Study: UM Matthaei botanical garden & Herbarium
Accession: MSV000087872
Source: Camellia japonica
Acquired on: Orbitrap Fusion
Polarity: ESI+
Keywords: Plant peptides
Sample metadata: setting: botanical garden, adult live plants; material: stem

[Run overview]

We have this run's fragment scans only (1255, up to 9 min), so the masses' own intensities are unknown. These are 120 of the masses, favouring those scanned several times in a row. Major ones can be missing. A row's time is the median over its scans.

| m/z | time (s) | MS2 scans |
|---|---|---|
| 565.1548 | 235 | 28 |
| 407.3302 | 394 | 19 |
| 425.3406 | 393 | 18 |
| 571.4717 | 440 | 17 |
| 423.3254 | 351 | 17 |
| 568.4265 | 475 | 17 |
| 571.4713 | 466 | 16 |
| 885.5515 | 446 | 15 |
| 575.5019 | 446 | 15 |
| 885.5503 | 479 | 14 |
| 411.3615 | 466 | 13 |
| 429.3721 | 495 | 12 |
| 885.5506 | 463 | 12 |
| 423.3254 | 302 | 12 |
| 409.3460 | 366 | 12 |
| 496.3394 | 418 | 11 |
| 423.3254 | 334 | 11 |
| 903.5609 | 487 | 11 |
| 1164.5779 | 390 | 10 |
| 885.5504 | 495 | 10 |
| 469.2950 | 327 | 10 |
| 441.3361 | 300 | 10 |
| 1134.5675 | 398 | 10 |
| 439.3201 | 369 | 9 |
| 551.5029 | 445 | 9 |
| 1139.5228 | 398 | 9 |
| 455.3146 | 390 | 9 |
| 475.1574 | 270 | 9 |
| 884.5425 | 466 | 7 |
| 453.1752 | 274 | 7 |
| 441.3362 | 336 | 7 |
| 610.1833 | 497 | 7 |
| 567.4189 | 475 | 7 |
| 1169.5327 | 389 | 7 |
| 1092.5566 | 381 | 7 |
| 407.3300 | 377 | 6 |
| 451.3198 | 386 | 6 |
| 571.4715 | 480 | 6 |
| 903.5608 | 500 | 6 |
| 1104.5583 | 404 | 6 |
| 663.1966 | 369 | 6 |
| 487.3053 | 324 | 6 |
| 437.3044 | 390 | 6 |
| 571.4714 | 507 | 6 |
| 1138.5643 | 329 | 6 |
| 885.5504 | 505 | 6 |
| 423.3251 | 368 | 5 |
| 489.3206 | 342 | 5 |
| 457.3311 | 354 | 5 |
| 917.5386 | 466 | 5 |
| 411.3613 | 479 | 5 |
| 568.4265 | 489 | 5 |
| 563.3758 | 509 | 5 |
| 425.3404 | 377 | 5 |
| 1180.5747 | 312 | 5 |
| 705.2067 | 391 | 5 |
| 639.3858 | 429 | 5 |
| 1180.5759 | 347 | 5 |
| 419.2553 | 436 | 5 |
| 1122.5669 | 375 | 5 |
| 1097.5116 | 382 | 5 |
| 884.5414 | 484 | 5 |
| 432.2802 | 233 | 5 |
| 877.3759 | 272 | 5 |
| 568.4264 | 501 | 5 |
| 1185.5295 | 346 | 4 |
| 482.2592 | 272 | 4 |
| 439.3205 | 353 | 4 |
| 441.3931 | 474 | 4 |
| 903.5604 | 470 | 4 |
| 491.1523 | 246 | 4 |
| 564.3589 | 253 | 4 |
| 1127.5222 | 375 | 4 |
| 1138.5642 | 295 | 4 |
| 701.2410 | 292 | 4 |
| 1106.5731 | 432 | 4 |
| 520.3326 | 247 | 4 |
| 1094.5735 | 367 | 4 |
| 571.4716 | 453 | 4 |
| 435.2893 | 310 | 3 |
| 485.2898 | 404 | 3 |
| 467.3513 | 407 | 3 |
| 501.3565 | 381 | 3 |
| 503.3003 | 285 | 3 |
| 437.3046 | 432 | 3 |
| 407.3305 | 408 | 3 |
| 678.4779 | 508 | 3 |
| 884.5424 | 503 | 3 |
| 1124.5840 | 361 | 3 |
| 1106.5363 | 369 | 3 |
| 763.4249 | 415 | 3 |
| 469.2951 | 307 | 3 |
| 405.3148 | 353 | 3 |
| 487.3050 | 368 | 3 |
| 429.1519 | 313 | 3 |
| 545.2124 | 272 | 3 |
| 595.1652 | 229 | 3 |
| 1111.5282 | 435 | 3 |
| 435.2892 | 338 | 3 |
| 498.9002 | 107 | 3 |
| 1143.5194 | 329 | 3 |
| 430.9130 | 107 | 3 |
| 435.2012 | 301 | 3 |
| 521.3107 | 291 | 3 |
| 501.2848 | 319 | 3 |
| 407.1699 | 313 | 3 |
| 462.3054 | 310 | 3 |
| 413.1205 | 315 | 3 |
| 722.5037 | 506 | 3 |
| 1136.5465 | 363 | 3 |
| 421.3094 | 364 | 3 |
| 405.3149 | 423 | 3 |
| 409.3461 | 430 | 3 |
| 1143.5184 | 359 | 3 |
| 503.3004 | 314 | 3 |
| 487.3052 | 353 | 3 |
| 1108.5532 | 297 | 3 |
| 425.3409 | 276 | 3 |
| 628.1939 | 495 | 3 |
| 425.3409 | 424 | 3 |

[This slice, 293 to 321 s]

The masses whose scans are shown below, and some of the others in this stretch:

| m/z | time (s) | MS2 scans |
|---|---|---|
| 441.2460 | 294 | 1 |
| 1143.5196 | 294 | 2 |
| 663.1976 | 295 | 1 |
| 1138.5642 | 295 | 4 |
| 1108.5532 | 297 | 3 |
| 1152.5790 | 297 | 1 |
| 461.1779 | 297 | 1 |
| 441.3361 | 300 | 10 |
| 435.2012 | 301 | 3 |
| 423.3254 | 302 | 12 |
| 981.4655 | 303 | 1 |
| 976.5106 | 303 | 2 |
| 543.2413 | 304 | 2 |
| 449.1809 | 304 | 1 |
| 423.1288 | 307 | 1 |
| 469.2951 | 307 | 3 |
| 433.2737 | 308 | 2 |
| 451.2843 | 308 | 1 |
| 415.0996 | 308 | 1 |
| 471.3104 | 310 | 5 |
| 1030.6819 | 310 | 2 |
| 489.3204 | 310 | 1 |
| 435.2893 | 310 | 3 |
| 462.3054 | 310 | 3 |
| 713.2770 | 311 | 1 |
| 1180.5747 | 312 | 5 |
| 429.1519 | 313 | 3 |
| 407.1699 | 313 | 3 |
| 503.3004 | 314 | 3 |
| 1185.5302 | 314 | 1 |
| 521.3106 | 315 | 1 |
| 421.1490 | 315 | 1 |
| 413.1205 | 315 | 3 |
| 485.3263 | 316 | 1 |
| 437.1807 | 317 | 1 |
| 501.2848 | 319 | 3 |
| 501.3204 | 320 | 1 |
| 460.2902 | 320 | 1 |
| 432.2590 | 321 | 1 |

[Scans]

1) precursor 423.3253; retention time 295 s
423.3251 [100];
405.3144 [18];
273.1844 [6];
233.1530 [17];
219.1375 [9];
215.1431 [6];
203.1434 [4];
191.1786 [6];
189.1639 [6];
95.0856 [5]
Ion formula C29H43O2+; adduct and structure open.
Peak assignments:
423.3251: C29H43O2+ (precursor)
405.3144: C29H41O+ loss of H2O
273.1844: C18H25O2+ loss of C11H18
233.1530: C15H21O2+ loss of C14H22
219.1375: C14H19O2+
215.1431: C15H19O+
203.1434: C14H19O+
189.1639: C14H21+
95.0856: C7H11+

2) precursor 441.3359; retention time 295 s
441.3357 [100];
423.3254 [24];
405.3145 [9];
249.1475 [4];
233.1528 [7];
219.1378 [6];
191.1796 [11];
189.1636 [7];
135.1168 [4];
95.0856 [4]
Ion formula C29H45O3+; adduct and structure open. May be an in-source fragment.
Peak assignments:
441.3357: C29H45O3+ (precursor)
423.3254: C29H43O2+ loss of H2O
405.3145: C29H41O+ loss of 2 H2O
249.1475: C15H21O3+ loss of C14H24
233.1528: C15H21O2+
219.1378: C14H19O2+
191.1796: C14H23+
189.1636: C14H21+
135.1168: C10H15+
95.0856: C7H11+

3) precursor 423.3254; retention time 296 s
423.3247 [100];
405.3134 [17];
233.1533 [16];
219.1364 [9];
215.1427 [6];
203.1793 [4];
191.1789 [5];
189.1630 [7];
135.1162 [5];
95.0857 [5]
Ion formula C29H43O2+; adduct and structure open. May be an in-source fragment.
Peak assignments:
423.3247: C29H43O2+ (precursor)
233.1533: C15H21O2+ loss of C14H22
215.1427: C15H19O+
203.1793: C15H23+
191.1789: C14H23+
135.1162: C10H15+
95.0857: C7H11+

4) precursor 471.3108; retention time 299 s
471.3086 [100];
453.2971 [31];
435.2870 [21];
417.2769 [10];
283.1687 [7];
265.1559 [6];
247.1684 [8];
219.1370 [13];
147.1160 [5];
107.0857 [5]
Ion formula probably C29H43O5+.

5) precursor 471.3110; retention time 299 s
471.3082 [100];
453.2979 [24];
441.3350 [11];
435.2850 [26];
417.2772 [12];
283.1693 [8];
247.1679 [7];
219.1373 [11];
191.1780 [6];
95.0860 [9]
Ion formula probably C29H43O5+.

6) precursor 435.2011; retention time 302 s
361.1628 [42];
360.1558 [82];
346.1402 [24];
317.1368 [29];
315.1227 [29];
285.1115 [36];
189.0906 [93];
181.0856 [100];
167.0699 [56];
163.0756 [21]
Ion formula C23H31O8+; adduct and structure open.
Peak assignments:
360.1558: C20H24O6+•
346.1402: C19H22O6+•
315.1227: C18H19O5+ loss of C5H12O3
285.1115: C17H17O4+ loss of C6H14O4
189.0906: C12H13O2+
181.0856: C10H13O3+
167.0699: C9H11O3+
163.0756: C10H11O2+

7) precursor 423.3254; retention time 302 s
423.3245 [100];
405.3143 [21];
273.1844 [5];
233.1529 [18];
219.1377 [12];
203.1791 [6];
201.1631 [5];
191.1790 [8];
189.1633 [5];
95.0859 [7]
Ion formula C29H43O2+; adduct and structure open. May be an in-source fragment.
Peak assignments:
423.3245: C29H43O2+ (precursor)
405.3143: C29H41O+ loss of H2O
273.1844: C18H25O2+ loss of C11H18
233.1529: C15H21O2+ loss of C14H22
219.1377: C14H19O2+
203.1791: C15H23+
201.1631: C15H21+
191.1790: C14H23+
189.1633: C14H21+
95.0859: C7H11+

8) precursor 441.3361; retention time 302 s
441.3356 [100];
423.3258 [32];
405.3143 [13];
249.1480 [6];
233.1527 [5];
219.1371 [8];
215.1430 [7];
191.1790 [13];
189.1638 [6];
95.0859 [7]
Ion formula C29H45O3+; adduct and structure open. May be an in-source fragment.
Peak assignments:
441.3356: C29H45O3+ (precursor)
423.3258: C29H43O2+ loss of H2O
405.3143: C29H41O+ loss of 2 H2O
249.1480: C15H21O3+ loss of C14H24
233.1527: C15H21O2+
215.1430: C15H19O+
191.1790: C14H23+
189.1638: C14H21+
95.0859: C7H11+

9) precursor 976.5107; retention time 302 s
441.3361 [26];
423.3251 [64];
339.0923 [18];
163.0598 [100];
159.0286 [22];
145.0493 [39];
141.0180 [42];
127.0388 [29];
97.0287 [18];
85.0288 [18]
C47H78NO20+; most likely C47H74O20 as [M+NH4]+. No structure assigned.
Peak assignments:
441.3361: C29H45O3+
423.3251: C29H43O2+
339.0923: C12H19O11+
163.0598: C6H11O5+
159.0286: C6H7O5+
145.0493: C6H9O4+
141.0180: C6H5O4+
127.0388: C6H7O3+
97.0287: C5H5O2+
85.0288: C4H5O2+

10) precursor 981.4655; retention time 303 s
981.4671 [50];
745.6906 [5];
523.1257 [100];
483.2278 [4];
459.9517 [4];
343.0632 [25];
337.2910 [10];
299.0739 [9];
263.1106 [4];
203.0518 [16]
Appears at about the same time as scan 9, and together they fit one molecule, C47H74O20, as [M+NH4]+ there and [M+Na]+ here. So this ion is probably C47H74NaO20+.

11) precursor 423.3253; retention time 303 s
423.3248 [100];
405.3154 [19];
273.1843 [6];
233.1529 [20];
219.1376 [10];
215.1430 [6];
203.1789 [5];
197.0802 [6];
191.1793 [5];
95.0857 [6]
Ion formula C29H43O2+; adduct and structure open. May be an in-source fragment.
Peak assignments:
423.3248: C29H43O2+ (precursor)
405.3154: C29H41O+ loss of H2O
273.1843: C18H25O2+ loss of C11H18
233.1529: C15H21O2+ loss of C14H22
219.1376: C14H19O2+
215.1430: C15H19O+
203.1789: C15H23+
191.1793: C14H23+
95.0857: C7H11+

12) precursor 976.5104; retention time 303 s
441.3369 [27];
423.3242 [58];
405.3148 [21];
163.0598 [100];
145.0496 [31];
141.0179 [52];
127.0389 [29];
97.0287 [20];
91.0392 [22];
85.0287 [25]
C47H78NO20+; most likely C47H74O20 as [M+NH4]+. No structure assigned.
Peak assignments:
441.3369: C29H45O3+
423.3242: C29H43O2+
405.3148: C29H41O+
163.0598: C6H11O5+
145.0496: C6H9O4+
141.0179: C6H5O4+
127.0389: C6H7O3+
97.0287: C5H5O2+
91.0392: C3H7O3+
85.0287: C4H5O2+

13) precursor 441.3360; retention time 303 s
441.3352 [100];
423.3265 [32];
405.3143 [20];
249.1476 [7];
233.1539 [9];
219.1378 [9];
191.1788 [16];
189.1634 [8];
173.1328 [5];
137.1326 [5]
Ion formula C29H45O3+; adduct and structure open. May be an in-source fragment.
Peak assignments:
441.3352: C29H45O3+ (precursor)
423.3265: C29H43O2+ loss of H2O
405.3143: C29H41O+ loss of 2 H2O
249.1476: C15H21O3+ loss of C14H24
233.1539: C15H21O2+
219.1378: C14H19O2+
191.1788: C14H23+
189.1634: C14H21+
173.1328: C13H17+
137.1326: C10H17+

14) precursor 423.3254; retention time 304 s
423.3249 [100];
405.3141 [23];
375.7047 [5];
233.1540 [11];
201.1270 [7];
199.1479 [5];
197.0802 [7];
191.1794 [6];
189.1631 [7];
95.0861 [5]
Ion formula C29H43O2+; adduct and structure open. May be an in-source fragment.
Peak assignments:
423.3249: C29H43O2+ (precursor)
405.3141: C29H41O+ loss of H2O
233.1540: C15H21O2+ loss of C14H22
201.1270: C14H17O+
199.1479: C15H19+
191.1794: C14H23+
189.1631: C14H21+
95.0861: C7H11+

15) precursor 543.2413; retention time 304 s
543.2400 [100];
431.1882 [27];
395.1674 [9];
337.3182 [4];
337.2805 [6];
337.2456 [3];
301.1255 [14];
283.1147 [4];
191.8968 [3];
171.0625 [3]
C24H40NaO12+; most likely C24H40O12 as [M+Na]+. No structure assigned.
Peak assignments:
543.2400: C24H40NaO12+ (precursor)
431.1882: C18H32NaO10+ loss of C6H8O2
395.1674: C18H28NaO8+ loss of C6H12O4
301.1255: C12H22NaO7+
283.1147: C12H20NaO6+
171.0625: C6H12NaO4+

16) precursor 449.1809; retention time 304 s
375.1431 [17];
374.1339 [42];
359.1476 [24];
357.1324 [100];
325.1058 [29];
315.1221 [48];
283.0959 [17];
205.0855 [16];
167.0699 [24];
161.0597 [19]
Ion formula probably C23H29O9+.
Peak assignments:
375.1431: C20H23O7+ loss of C3H6O2
359.1476: C20H23O6+ loss of C3H6O3
357.1324: C20H21O6+ loss of C3H8O3
315.1221: C18H19O5+ loss of C5H10O4
283.0959: C17H15O4+ loss of C6H14O5
205.0855: C12H13O3+
167.0699: C9H11O3+
161.0597: C10H9O2+

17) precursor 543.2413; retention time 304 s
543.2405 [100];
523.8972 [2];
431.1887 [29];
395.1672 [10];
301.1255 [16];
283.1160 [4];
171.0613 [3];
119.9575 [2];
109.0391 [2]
C24H40NaO12+; most likely C24H40O12 as [M+Na]+. No structure assigned. Likely class: Organooxygen compounds.
Peak assignments:
543.2405: C24H40NaO12+ (precursor)
431.1887: C18H32NaO10+ loss of C6H8O2
395.1672: C18H28NaO8+ loss of C6H12O4
301.1255: C12H22NaO7+
283.1160: C12H20NaO6+

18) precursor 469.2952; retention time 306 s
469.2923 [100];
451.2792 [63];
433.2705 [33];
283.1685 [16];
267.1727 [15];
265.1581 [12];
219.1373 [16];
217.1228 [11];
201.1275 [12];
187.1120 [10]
No annotation.

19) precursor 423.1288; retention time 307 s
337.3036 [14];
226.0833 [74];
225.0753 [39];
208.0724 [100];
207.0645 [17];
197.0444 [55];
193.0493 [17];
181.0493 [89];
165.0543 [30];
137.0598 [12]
Tentatively COc1cc(C(=O)C(CO)Oc2c(OC)cc(C(=O)O)cc2OC)cc(OC)c1O or a related isomer (C20H22O10, [M+H]+).
Peak assignments:
226.0833: C11H14O5+•
225.0753: C11H13O5+ loss of C9H10O5
208.0724: C11H12O4+•
207.0645: C11H11O4+
197.0444: C9H9O5+
193.0493: C10H9O4+
181.0493: C9H9O4+
165.0543: C9H9O3+
137.0598: C8H9O2+
Ranked candidates for C20H22O10 [M+H]+:
COc1cc(C(=O)C(CO)Oc2c(OC)cc(C(=O)O)cc2OC)cc(OC)c1O 0.45
not listed 0.55

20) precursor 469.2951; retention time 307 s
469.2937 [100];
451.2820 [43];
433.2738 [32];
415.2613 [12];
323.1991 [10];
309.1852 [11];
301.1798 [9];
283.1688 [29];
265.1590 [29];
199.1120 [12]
Ion formula C29H41O5+; adduct and structure open.
Peak assignments:
469.2937: C29H41O5+ (precursor)
433.2738: C29H37O3+ loss of 2 H2O
309.1852: C21H25O2+ loss of C8H16O3
301.1798: C19H25O3+ loss of C10H16O2
283.1688: C19H23O2+ loss of C10H18O3
265.1590: C19H21O+
199.1120: C14H15O+

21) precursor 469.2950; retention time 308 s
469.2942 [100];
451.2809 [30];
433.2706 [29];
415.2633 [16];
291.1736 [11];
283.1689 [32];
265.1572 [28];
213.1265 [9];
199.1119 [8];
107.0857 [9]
Ion formula C29H41O5+; adduct and structure open.
Peak assignments:
469.2942: C29H41O5+ (precursor)
415.2633: C29H35O2+ loss of 3 H2O
291.1736: C21H23O+ loss of C8H18O4
283.1689: C19H23O2+ loss of C10H18O3
199.1119: C14H15O+
107.0857: C8H11+

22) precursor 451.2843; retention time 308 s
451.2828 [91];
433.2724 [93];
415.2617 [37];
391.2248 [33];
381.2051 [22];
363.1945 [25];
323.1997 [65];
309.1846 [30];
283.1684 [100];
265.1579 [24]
Ion formula C29H39O4+; adduct and structure open. A better scan would help confirm this.
Peak assignments:
451.2828: C29H39O4+ (precursor)
433.2724: C29H37O3+ loss of H2O
415.2617: C29H35O2+ loss of 2 H2O
381.2051: C24H29O4+ loss of C5H10
363.1945: C24H27O3+ loss of C5H12O
323.1997: C22H27O2+ loss of C7H12O2
309.1846: C21H25O2+ loss of C8H14O2
283.1684: C19H23O2+ loss of C10H16O2
265.1579: C19H21O+ loss of C10H18O3

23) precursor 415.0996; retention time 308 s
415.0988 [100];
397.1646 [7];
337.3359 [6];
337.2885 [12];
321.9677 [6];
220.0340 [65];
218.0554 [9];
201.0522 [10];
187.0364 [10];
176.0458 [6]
C19H20NaO9+; most likely C19H20O9 as [M+Na]+. No structure assigned.
Peak assignments:
415.0988: C19H20NaO9+ (precursor)
220.0340: C9H9NaO5+•
218.0554: C10H11NaO4+•
201.0522: C10H10NaO3+
187.0364: C9H8NaO3+
Ranked candidates for C19H20O9 [M+Na]+:
COc1cc(C(=O)C(CO)Oc2c(OC)cc(C(=O)O)cc2OC)ccc1O (in silico) 0.16
not listed 0.84

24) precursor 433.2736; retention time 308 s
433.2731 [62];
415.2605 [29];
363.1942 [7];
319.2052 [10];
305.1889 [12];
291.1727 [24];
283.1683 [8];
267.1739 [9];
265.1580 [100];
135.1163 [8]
Ion formula probably C29H37O3+. May be an in-source fragment.
Peak assignments:
433.2731: C29H37O3+ (precursor)
363.1942: C24H27O3+ loss of C5H10
319.2052: C23H27O+ loss of C6H10O2
305.1889: C22H25O+ loss of C7H12O2
283.1683: C19H23O2+ loss of C10H14O
267.1739: C19H23O+ loss of C10H14O2
265.1580: C19H21O+ loss of C10H16O2
135.1163: C10H15+

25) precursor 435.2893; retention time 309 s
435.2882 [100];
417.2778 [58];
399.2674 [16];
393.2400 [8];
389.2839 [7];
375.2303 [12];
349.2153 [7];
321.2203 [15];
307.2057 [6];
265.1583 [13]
Ion formula probably C29H39O3+.
Peak assignments:
435.2882: C29H39O3+ (precursor)
417.2778: C29H37O2+ loss of H2O
399.2674: C29H35O+ loss of 2 H2O
389.2839: C28H37O+ loss of CH2O2
349.2153: C24H29O2+ loss of C5H10O
321.2203: C23H29O+ loss of C6H10O2
307.2057: C22H27O+ loss of C7H12O2
265.1583: C19H21O+ loss of C10H18O2

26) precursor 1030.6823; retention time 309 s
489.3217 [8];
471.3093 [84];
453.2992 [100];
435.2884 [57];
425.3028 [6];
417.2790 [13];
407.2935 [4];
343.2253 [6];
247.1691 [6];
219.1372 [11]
C58H96NO14+; most likely C29H46O7 as [2M+NH4]+. No structure assigned. Another ion of the same compound would help confirm this.
Peak assignments:
489.3217: C29H45O6+
471.3093: C29H43O5+
453.2992: C29H41O4+
435.2884: C29H39O3+
417.2790: C29H37O2+
407.2935: C28H39O2+
247.1691: C16H23O2+
219.1372: C14H19O2+

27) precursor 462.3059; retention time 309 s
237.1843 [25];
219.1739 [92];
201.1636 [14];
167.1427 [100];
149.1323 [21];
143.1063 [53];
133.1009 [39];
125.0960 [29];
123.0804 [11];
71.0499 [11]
C23H44NO8+; most likely C23H40O8 as [M+NH4]+. No structure assigned.
Peak assignments:
237.1843: C15H25O2+
219.1739: C15H23O+
201.1636: C15H21+
167.1427: C11H19O+
149.1323: C11H17+
143.1063: C8H15O2+
133.1009: C10H13+
125.0960: C8H13O+
123.0804: C8H11O+
71.0499: C4H7O+

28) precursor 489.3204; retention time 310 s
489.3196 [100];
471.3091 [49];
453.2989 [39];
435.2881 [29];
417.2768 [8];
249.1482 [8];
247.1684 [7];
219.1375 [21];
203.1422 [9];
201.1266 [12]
Appears at about the same time as scan 26, and together they fit one molecule, C29H46O7, as [2M+NH4]+ there and [M+H-H2O]+ here. That would make the ion C29H45O6+.
Peak assignments:
489.3196: C29H45O6+ (precursor)
471.3091: C29H43O5+ loss of H2O
453.2989: C29H41O4+ loss of 2 H2O
435.2881: C29H39O3+ loss of 3 H2O
249.1482: C15H21O3+
247.1684: C16H23O2+
219.1375: C14H19O2+

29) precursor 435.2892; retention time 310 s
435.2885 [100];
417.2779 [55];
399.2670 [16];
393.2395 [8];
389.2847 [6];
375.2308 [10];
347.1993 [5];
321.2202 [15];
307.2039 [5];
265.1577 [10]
Ion formula probably C29H39O3+.
Peak assignments:
435.2885: C29H39O3+ (precursor)
417.2779: C29H37O2+ loss of H2O
399.2670: C29H35O+ loss of 2 H2O
389.2847: C28H37O+ loss of CH2O2
375.2308: C26H31O2+ loss of C3H8O
347.1993: C24H27O2+ loss of C5H12O
321.2202: C23H29O+ loss of C6H10O2
265.1577: C19H21O+ loss of C10H18O2

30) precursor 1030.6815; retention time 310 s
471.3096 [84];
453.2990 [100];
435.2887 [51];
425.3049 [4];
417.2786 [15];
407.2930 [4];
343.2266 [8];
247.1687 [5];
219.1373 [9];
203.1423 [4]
C58H96NO14+; most likely C29H46O7 as [2M+NH4]+. No structure assigned. Another ion of the same compound would help confirm this.
Peak assignments:
471.3096: C29H43O5+
453.2990: C29H41O4+
435.2887: C29H39O3+
417.2786: C29H37O2+
407.2930: C28H39O2+
343.2266: C22H31O3+
247.1687: C16H23O2+
219.1373: C14H19O2+

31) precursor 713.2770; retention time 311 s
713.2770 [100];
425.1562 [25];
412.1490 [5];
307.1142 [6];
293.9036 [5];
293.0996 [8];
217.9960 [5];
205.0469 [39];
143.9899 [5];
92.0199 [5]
C35H46NaO14+; most likely C35H46O14 as [M+Na]+. No structure assigned.
Peak assignments:
713.2770: C35H46NaO14+ (precursor)
425.1562: C22H26NaO7+
412.1490: C21H25NaO7+•
307.1142: C14H20NaO6+
293.0996: C13H18NaO6+
205.0469: C9H10NaO4+

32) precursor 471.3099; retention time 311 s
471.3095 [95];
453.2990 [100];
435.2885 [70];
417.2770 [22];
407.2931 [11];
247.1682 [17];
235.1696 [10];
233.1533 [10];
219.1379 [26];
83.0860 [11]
Ion formula C29H43O5+; adduct and structure open.
Peak assignments:
471.3095: C29H43O5+ (precursor)
453.2990: C29H41O4+ loss of H2O
435.2885: C29H39O3+ loss of 2 H2O
407.2931: C28H39O2+ loss of CH2O2 + H2O
235.1696: C15H23O2+
233.1533: C15H21O2+
219.1379: C14H19O2+
83.0860: C6H11+

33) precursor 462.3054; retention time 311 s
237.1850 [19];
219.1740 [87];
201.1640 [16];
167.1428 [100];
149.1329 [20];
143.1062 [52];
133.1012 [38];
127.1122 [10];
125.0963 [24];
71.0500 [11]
C23H44NO8+; most likely C23H40O8 as [M+NH4]+. No structure assigned.
Peak assignments:
237.1850: C15H25O2+
219.1740: C15H23O+
201.1640: C15H21+
167.1428: C11H19O+
149.1329: C11H17+
143.1062: C8H15O2+
133.1012: C10H13+
127.1122: C8H15O+
125.0963: C8H13O+
71.0500: C4H7O+

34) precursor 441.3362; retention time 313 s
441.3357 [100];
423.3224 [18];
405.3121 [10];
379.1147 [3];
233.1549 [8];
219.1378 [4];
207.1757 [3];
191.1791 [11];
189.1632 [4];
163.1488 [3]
Ion formula C29H45O3+; adduct and structure open.

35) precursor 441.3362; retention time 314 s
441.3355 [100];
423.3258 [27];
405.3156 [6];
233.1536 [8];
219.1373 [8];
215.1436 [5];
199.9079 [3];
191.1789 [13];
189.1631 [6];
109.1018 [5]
Ion formula C29H45O3+; adduct and structure open.
Peak assignments:
441.3355: C29H45O3+ (precursor)
423.3258: C29H43O2+ loss of H2O
405.3156: C29H41O+ loss of 2 H2O
233.1536: C15H21O2+
219.1373: C14H19O2+
215.1436: C15H19O+
191.1789: C14H23+
189.1631: C14H21+
109.1018: C8H13+

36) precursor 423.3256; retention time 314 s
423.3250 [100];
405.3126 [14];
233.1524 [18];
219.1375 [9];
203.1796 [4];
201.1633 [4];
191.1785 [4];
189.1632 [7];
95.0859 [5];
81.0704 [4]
Ion formula C29H43O2+; adduct and structure open.
Peak assignments:
423.3250: C29H43O2+ (precursor)
219.1375: C14H19O2+
203.1796: C15H23+
201.1633: C15H21+
189.1632: C14H21+
95.0859: C7H11+
81.0704: C6H9+

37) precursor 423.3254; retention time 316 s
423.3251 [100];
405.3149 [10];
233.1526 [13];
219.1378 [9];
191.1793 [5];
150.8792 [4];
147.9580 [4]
Ion formula probably C29H43O2+.
Peak assignments:
423.3251: C29H43O2+ (precursor)
405.3149: C29H41O+ loss of H2O
219.1378: C14H19O2+
191.1793: C14H23+

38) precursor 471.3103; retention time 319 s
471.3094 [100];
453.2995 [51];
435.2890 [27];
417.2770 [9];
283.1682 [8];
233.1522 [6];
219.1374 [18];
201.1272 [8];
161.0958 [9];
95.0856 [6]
Ion formula C29H43O5+; adduct and structure open.
Peak assignments:
471.3094: C29H43O5+ (precursor)
453.2995: C29H41O4+ loss of H2O
435.2890: C29H39O3+ loss of 2 H2O
283.1682: C19H23O2+ loss of C10H20O3
219.1374: C14H19O2+
201.1272: C14H17O+
161.0958: C11H13O+
95.0856: C7H11+

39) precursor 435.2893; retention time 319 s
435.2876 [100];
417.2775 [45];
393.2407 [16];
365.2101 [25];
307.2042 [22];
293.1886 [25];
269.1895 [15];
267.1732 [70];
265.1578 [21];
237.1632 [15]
Ion formula probably C29H39O3+.
Peak assignments:
435.2876: C29H39O3+ (precursor)
417.2775: C29H37O2+ loss of H2O
365.2101: C24H29O3+ loss of C5H10
269.1895: C19H25O+ loss of C10H14O2
265.1578: C19H21O+ loss of C10H18O2
237.1632: C18H21+ loss of C11H18O3

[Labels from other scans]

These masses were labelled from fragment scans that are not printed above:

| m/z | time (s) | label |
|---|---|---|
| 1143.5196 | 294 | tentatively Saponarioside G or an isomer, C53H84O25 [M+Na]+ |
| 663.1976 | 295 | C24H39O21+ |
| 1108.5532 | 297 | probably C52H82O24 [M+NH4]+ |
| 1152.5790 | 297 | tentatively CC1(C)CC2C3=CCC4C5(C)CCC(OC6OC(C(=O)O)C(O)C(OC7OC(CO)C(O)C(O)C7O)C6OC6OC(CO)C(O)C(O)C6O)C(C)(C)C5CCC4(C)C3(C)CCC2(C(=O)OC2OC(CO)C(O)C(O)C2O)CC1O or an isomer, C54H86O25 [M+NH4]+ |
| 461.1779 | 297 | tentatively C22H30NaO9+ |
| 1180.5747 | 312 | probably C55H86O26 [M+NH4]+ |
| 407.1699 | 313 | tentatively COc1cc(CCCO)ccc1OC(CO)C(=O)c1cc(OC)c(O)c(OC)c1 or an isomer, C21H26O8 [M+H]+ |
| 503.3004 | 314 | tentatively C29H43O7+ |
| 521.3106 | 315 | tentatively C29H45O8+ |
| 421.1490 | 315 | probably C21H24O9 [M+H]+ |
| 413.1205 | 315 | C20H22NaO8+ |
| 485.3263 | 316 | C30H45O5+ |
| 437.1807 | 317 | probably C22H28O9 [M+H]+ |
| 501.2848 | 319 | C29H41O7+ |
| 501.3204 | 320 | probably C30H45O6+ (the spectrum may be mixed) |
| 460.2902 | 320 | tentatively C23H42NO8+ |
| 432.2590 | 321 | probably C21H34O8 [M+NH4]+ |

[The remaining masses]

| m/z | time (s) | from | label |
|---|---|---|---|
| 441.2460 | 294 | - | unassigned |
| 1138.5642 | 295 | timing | probably [M+NH4]+ of the molecule that gives 1143.5196 (tentatively Saponarioside G or an isomer) |
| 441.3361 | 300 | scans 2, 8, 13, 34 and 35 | C29H45O3+ |
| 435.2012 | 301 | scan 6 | C23H31O8+ |
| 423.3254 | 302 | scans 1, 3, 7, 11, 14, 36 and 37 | C29H43O2+ |
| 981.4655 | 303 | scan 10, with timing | probably [M+Na]+ of the molecule that gives 976.5106 (C47H74O20) |
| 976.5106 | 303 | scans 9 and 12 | probably C47H74O20 [M+NH4]+ |
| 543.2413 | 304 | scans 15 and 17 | probably C24H40O12 [M+Na]+ |
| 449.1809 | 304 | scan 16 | tentatively C23H29O9+ |
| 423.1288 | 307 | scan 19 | tentatively COc1cc(C(=O)C(CO)Oc2c(OC)cc(C(=O)O)cc2OC)cc(OC)c1O or an isomer, C20H22O10 [M+H]+ |
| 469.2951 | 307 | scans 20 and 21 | C29H41O5+ |
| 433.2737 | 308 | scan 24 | tentatively C29H37O3+ |
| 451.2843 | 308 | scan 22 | probably C29H39O4+ |
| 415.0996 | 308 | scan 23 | probably C19H20O9 [M+Na]+ |
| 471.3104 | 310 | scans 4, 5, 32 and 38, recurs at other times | tentatively C29H43O5+ (perhaps background, or a peak's tail) |
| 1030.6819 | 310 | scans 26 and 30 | probably C29H46O7 [2M+NH4]+ |
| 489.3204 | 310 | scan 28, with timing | probably [M+H-H2O]+ of the molecule that gives 1030.6819 (C29H46O7) |
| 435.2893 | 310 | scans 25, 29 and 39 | tentatively C29H39O3+ |
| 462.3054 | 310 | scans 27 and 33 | probably C23H40O8 [M+NH4]+ |
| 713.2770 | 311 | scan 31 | probably C35H46O14 [M+Na]+ |
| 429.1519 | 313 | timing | probably [M+Na]+ of the molecule that gives 407.1699 (C21H26O8) |
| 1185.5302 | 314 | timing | probably [M+Na]+ of the molecule that gives 1180.5747 (C55H86O26) |

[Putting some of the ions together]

- At 294 s, 2 masses probably come from one molecule, tentatively Saponarioside G or an isomer (C53H84O25): 1143.5196 [M+Na]+ and 1138.5642 [M+NH4]+.
- At 303 s, 2 masses probably come from one molecule, C47H74O20: 976.5106 [M+NH4]+ and 981.4655 [M+Na]+.
- At 310 s, 2 masses probably come from one molecule, C29H46O7: 1030.6819 [2M+NH4]+ and 489.3204 [M+H-H2O]+.
- At 312 s, 2 masses probably come from one molecule, C55H86O26: 1180.5747 [M+NH4]+ and 1185.5302 [M+Na]+.
- At 313 s, 2 masses probably come from one molecule, tentatively COc1cc(CCCO)ccc1OC(CO)C(=O)c1cc(OC)c(O)c(OC)c1 or an isomer (C21H26O8): 407.1699 [M+H]+ and 429.1519 [M+Na]+.